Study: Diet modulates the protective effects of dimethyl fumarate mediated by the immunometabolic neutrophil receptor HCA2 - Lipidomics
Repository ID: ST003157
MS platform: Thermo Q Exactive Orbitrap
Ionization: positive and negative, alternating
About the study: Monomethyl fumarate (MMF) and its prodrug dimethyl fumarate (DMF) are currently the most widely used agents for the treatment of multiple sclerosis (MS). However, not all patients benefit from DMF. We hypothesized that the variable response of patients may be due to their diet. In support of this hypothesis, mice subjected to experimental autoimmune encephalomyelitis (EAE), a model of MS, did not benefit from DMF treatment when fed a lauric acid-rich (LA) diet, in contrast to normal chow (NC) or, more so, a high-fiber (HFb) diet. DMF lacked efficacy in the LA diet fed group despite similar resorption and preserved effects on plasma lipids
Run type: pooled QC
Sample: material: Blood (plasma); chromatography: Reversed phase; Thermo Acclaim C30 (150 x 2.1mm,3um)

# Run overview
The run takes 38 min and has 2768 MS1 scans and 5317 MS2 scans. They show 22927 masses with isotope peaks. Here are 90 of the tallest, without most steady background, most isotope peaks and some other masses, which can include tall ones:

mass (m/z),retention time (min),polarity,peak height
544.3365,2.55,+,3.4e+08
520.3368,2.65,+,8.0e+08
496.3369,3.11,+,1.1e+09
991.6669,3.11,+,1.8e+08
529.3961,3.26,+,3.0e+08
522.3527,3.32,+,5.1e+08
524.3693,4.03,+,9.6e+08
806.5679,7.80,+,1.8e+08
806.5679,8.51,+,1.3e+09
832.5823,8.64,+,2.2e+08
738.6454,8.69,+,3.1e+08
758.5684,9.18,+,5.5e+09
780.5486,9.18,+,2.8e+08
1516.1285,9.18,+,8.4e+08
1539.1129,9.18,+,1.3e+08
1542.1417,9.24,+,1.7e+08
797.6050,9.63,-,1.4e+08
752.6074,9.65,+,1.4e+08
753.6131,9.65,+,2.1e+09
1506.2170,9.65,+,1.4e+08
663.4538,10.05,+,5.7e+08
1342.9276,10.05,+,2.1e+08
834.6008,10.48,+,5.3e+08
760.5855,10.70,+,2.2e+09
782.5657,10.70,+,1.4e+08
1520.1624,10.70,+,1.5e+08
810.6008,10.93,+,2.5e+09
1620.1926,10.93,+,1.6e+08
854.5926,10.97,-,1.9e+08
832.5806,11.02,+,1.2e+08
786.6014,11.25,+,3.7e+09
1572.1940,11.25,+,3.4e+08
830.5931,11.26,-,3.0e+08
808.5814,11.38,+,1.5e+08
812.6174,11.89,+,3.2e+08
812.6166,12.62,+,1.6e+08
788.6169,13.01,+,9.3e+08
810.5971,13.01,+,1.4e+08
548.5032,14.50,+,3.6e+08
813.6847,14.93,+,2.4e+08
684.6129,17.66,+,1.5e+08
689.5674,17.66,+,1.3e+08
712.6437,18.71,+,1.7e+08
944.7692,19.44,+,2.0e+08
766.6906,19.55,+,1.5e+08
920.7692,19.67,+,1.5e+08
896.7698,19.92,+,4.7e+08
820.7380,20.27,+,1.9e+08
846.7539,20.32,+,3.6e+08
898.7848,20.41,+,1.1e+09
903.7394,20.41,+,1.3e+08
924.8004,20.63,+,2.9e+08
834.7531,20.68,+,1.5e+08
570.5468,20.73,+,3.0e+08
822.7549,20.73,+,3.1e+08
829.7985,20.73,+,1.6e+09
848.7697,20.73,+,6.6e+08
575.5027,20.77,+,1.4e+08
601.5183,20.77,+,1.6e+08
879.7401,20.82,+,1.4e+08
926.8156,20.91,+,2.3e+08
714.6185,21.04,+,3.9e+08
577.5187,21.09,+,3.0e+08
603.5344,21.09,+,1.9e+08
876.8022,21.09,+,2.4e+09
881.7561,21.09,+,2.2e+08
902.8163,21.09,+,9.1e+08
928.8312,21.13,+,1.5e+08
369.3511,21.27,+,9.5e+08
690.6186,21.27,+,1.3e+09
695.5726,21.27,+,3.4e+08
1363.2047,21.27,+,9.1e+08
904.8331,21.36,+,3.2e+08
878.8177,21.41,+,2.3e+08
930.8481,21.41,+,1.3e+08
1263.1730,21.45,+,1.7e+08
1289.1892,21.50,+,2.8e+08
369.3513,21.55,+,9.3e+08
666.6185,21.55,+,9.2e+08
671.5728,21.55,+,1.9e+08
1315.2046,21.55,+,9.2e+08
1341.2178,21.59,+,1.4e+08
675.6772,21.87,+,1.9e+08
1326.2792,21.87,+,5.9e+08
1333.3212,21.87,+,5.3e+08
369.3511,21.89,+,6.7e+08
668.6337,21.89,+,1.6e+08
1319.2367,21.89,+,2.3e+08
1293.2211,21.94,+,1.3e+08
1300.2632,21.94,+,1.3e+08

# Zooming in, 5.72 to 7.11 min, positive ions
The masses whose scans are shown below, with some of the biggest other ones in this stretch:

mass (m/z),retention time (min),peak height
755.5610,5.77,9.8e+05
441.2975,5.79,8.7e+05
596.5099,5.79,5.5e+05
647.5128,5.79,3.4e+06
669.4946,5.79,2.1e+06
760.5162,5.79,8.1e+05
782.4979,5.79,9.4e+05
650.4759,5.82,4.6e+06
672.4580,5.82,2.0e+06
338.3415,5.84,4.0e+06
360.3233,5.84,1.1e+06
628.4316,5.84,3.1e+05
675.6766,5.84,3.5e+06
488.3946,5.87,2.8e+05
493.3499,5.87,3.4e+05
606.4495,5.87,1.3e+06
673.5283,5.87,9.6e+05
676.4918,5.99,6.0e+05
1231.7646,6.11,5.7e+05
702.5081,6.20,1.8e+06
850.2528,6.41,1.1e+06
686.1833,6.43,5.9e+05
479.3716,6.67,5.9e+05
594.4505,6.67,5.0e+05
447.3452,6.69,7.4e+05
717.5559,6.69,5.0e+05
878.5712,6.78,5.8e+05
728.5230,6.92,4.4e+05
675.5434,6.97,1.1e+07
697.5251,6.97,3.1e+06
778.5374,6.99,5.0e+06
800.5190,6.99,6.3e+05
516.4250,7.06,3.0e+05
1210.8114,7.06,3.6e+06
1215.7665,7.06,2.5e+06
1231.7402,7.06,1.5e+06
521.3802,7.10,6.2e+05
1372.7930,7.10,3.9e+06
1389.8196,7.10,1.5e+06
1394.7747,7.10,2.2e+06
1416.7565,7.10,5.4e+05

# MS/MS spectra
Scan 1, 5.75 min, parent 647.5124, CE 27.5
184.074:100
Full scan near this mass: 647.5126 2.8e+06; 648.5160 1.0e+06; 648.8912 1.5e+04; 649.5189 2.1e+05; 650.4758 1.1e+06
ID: [M+H]+ of SM 30:1;O2, C35H71N2O6P (rule-based lipid annotation). Sum composition; the individual chains are not resolved.
Annotated peaks:
- 184.074 C5H15NO4P+

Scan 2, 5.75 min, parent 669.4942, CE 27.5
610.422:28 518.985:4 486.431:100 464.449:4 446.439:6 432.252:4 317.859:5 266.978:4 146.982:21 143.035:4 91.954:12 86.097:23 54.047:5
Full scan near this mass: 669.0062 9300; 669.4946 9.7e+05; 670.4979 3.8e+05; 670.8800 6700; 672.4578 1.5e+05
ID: Appears at about the same time as scan 1, and together they fit one molecule, C35H71N2O6P, as [M+H]+ there and [M+Na]+ here. A weak lead: SM 30:1;O2, C35H71N2O6P, [M+Na]+. (p = 0.52).
Annotated peaks:
- 86.097 C5H12N+
- 146.982 C2H5NaO4P+
- 446.439 C30H56NO+
- 464.449 C30H58NO2+
- 610.422 C32H62NNaO6P+ loss of C3H9N

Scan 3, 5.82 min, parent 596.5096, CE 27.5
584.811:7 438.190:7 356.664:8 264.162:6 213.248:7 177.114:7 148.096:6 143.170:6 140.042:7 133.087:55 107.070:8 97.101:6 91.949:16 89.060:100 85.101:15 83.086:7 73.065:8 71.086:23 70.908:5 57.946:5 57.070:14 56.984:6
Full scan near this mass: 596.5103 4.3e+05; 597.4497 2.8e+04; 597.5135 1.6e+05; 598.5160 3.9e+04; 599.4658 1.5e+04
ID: Likely formula C32H66O8 ([M+NH4]+, ion C32H70NO8+). (p = 0.82).
Annotated peaks:
- 57.070 C4H9+
- 71.086 C5H11+
- 73.065 C4H9O+
- 83.086 C6H11+
- 85.101 C6H13+
- 97.101 C7H13+
- 107.070 C4H11O3+
Possible structures for C32H66O8 [M+NH4]+ (probability):
- CCCCCCCCCCCCCCCCCCOCCOCCOCCOCCOCCOCCOCCO: 0.49
- not listed: 0.51

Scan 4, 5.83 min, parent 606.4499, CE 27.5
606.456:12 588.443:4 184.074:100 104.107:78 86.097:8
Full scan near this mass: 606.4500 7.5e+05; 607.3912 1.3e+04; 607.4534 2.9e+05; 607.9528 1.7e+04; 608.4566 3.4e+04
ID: Fragments are those of a lysophosphatidylcholine. Mass fits LPC 24:1, C32H64NO7P, as [M+H]+.
Annotated peaks:
- 86.097 C5H12N+
- 104.107 C5H14NO+
- 184.074 C5H15NO4P+
- 588.443 C32H63NO6P+ loss of H2O
- 606.456 C32H65NO7P+ (precursor)

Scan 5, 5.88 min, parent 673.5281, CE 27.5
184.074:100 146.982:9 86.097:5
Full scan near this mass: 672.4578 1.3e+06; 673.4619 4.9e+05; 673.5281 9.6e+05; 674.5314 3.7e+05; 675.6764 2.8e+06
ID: Likely formula C37H73N2O6P ([M+H]+, ion C37H74N2O6P+). (p = 0.86).
Annotated peaks:
- 86.097 C5H12N+
- 184.074 C5H15NO4P+

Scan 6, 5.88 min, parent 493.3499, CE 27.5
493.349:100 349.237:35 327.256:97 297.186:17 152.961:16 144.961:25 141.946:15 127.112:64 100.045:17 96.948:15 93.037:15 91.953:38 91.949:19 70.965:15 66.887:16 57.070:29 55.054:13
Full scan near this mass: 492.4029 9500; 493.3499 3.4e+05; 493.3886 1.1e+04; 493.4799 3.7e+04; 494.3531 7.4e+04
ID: Best ion formula, uncertain: C27H50NaO6+.
Annotated peaks:
- 55.054 C4H7+
- 57.070 C4H9+
- 127.112 C8H15O+
- 327.256 C19H35O4+
- 349.237 C19H34NaO4+
- 493.349 C27H50NaO6+ (precursor)

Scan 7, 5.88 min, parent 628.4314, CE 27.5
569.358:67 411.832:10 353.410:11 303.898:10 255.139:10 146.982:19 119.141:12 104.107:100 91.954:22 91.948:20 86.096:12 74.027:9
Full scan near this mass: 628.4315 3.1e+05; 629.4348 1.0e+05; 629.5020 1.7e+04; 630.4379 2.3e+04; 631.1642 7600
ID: Appears at about the same time as scan 4, and together they fit one molecule, C32H64NO7P, as [M+H]+ there and [M+Na]+ here. Probably LPC 24:1, C32H64NO7P, as [M+Na]+. (p = 0.86).
Annotated peaks:
- 86.096 C5H12N+
- 104.107 C5H14NO+
- 146.982 C2H5NaO4P+
- 255.139 C17H19O2+
- 569.358 C29H55NaO7P+ loss of C3H9N

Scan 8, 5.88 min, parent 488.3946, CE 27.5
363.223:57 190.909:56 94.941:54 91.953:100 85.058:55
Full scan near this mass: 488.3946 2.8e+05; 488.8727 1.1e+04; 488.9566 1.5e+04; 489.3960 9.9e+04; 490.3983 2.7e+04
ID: Best ion formula, uncertain: C27H54NO6+. This ion alone may not settle the call. Much of the strong signal is not assigned to this ion.

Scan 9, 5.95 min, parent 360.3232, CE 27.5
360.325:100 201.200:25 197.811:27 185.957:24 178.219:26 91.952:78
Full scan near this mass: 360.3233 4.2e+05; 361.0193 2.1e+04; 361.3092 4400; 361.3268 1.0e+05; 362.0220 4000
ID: Ion formula C22H43NNaO+; adduct and structure open. This ion alone may not settle the call. Much of the strong signal is not assigned to this ion.

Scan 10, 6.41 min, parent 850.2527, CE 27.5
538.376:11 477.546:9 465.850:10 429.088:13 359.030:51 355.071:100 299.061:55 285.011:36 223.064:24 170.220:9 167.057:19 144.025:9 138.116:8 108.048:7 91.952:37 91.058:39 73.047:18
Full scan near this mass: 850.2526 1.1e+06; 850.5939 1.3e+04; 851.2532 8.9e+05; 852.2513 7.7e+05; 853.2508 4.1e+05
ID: Likely siloxane background ion. (p = 0.95)

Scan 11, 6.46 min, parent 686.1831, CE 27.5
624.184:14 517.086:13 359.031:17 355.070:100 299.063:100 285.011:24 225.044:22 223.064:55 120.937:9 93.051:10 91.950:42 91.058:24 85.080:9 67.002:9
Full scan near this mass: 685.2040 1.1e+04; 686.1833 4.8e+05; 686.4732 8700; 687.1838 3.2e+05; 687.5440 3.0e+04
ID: Likely siloxane background ion. (p = 0.95)

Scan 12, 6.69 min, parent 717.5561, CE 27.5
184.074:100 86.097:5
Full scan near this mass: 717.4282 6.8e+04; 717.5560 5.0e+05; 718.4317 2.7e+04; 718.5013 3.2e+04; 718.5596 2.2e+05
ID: Likely formula C39H77N2O7P ([M+H]+, ion C39H78N2O7P+). (p = 0.88).
Annotated peaks:
- 86.097 C5H12N+
- 184.074 C5H15NO4P+

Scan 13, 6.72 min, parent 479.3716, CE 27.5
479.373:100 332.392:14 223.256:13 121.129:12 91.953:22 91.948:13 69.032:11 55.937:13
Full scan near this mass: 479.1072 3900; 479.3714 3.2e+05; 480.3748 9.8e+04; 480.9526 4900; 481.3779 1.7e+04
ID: Ion formula C27H52NaO5+; adduct and structure open. A better scan would help confirm this.

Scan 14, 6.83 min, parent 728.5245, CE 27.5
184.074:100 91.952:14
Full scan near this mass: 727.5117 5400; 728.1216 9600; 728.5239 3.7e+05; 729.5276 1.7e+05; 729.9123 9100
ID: Likely formula C40H74NO8P ([M+H]+, ion C40H75NO8P+). (p = 0.78).
Annotated peaks:
- 184.074 C5H15NO4P+

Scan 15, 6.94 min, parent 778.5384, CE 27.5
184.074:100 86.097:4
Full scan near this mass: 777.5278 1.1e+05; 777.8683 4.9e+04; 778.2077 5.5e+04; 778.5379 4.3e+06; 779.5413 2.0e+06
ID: Level 3: PC 36:6 | C44H76NO8P | [M+H]+. Only the total of carbons and double bonds is known.
Annotated peaks:
- 86.097 C5H12N+
- 184.074 C5H15NO4P+

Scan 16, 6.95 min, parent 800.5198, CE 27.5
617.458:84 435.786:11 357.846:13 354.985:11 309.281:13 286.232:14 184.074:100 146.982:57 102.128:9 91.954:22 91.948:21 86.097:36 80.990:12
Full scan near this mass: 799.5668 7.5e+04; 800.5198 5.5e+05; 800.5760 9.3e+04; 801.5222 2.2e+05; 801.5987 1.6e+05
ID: Appears at about the same time as scan 15, and the two masses fit one molecule, C44H76NO8P, as [M+H]+ there and [M+Na]+ here. That would make the ion C44H76NNaO8P+.
Annotated peaks:
- 86.097 C5H12N+
- 102.128 C6H16N+
- 146.982 C2H5NaO4P+
- 309.281 C20H37O2+

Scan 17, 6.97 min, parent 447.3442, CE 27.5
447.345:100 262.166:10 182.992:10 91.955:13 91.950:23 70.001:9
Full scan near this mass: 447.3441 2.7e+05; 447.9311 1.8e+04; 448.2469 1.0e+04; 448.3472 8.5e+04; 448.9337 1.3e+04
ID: Best ion formula, uncertain: C28H47O4+. This ion alone may not settle the call.

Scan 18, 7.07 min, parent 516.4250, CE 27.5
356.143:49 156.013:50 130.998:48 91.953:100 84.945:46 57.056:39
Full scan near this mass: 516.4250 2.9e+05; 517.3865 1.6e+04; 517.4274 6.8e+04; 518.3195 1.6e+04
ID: Ion formula C29H58NO6+; adduct and structure open. This ion alone may not settle the call. Much of the strong signal is not assigned to this ion.

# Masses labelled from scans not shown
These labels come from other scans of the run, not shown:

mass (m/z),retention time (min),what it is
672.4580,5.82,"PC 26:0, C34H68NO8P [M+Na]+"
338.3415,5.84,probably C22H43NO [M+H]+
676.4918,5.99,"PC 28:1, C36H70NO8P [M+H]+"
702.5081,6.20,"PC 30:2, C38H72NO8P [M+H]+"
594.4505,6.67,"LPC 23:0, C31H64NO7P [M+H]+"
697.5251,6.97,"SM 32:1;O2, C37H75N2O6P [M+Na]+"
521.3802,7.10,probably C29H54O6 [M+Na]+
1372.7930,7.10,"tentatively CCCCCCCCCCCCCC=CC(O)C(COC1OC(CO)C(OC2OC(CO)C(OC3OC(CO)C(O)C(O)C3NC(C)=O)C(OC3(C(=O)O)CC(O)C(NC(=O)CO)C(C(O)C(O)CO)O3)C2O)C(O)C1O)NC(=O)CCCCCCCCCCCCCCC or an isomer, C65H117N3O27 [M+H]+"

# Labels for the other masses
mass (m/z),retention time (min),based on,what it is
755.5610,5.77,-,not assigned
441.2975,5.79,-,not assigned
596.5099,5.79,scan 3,probably C32H66O8 [M+NH4]+
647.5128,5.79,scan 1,"SM 30:1;O2, C35H71N2O6P [M+H]+"
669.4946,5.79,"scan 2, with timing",probably [M+Na]+ of the molecule that gives 647.5128 (SM 30:1;O2)
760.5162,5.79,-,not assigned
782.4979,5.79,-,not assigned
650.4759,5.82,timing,probably [M+H]+ of the molecule that gives 672.4580 (PC 26:0)
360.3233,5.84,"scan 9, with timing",probably [M+Na]+ of the molecule that gives 338.3415 (C22H43NO)
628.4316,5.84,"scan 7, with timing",probably [M+Na]+ of the molecule that gives 606.4495 (LPC 24:1)
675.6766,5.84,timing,probably [2M+H]+ of the molecule that gives 338.3415 (C22H43NO)
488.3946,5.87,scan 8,tentatively C27H54NO6+ (the spectrum may be mixed)
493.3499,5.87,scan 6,tentatively C27H50NaO6+
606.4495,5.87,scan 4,"LPC 24:1, C32H64NO7P [M+H]+"
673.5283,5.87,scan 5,probably C37H73N2O6P [M+H]+
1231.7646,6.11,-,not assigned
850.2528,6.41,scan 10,probably a siloxane background ion
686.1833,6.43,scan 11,probably a siloxane background ion
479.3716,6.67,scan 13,probably C27H52NaO5+
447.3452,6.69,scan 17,tentatively C28H47O4+
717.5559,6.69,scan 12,probably C39H77N2O7P [M+H]+
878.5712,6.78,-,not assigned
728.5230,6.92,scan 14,probably C40H74NO8P [M+H]+
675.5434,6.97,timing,probably [M+H]+ of the molecule that gives 697.5251 (SM 32:1;O2)
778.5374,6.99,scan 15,"PC 36:6, C44H76NO8P [M+H]+"
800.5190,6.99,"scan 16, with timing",probably [M+Na]+ of the molecule that gives 778.5374 (PC 36:6)
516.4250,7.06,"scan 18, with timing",probably [M+NH4]+ of the molecule that gives 521.3802 (C29H54O6)
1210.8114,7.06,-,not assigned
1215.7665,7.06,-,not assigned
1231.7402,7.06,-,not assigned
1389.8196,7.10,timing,probably [M+NH4]+ of the molecule that gives 1372.7930 (C65H117N3O27)
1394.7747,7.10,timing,probably [M+Na]+ of the molecule that gives 1372.7930 (C65H117N3O27)
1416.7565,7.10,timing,probably [M+2Na-H]+ of the molecule that gives 1372.7930 (C65H117N3O27)

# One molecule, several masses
- At 5.79 min, 2 masses probably come from one molecule, SM 30:1;O2 (C35H71N2O6P): 647.5128 [M+H]+ and 669.4946 [M+Na]+.
- At 5.82 min, 2 masses probably come from one molecule, PC 26:0 (C34H68NO8P): 672.4580 [M+Na]+ and 650.4759 [M+H]+.
- At 5.84 min, 3 masses probably come from one molecule, C22H43NO: 338.3415 [M+H]+, 360.3233 [M+Na]+ and 675.6766 [2M+H]+.
- At 5.87 min, 2 masses probably come from one molecule, LPC 24:1 (C32H64NO7P): 606.4495 [M+H]+ and 628.4316 [M+Na]+.
- At 6.97 min, 2 masses probably come from one molecule, SM 32:1;O2 (C37H75N2O6P): 697.5251 [M+Na]+ and 675.5434 [M+H]+.
- At 6.99 min, 2 masses probably come from one molecule, PC 36:6 (C44H76NO8P): 778.5374 [M+H]+ and 800.5190 [M+Na]+.
- At 7.10 min, 4 masses probably come from one molecule, tentatively CCCCCCCCCCCCCC=CC(O)C(COC1OC(CO)C(OC2OC(CO)C(OC3OC(CO)C(O)C(O)C3NC(C)=O)C(OC3(C(=O)O)CC(O)C(NC(=O)CO)C(C(O)C(O)CO)O3)C2O)C(O)C1O)NC(=O)CCCCCCCCCCCCCCC or an isomer (C65H117N3O27): 1372.7930 [M+H]+, 1394.7747 [M+Na]+, 1389.8196 [M+NH4]+ and 1416.7565 [M+2Na-H]+.
- At 7.10 min, 2 masses probably come from one molecule, C29H54O6: 521.3802 [M+Na]+ and 516.4250 [M+NH4]+.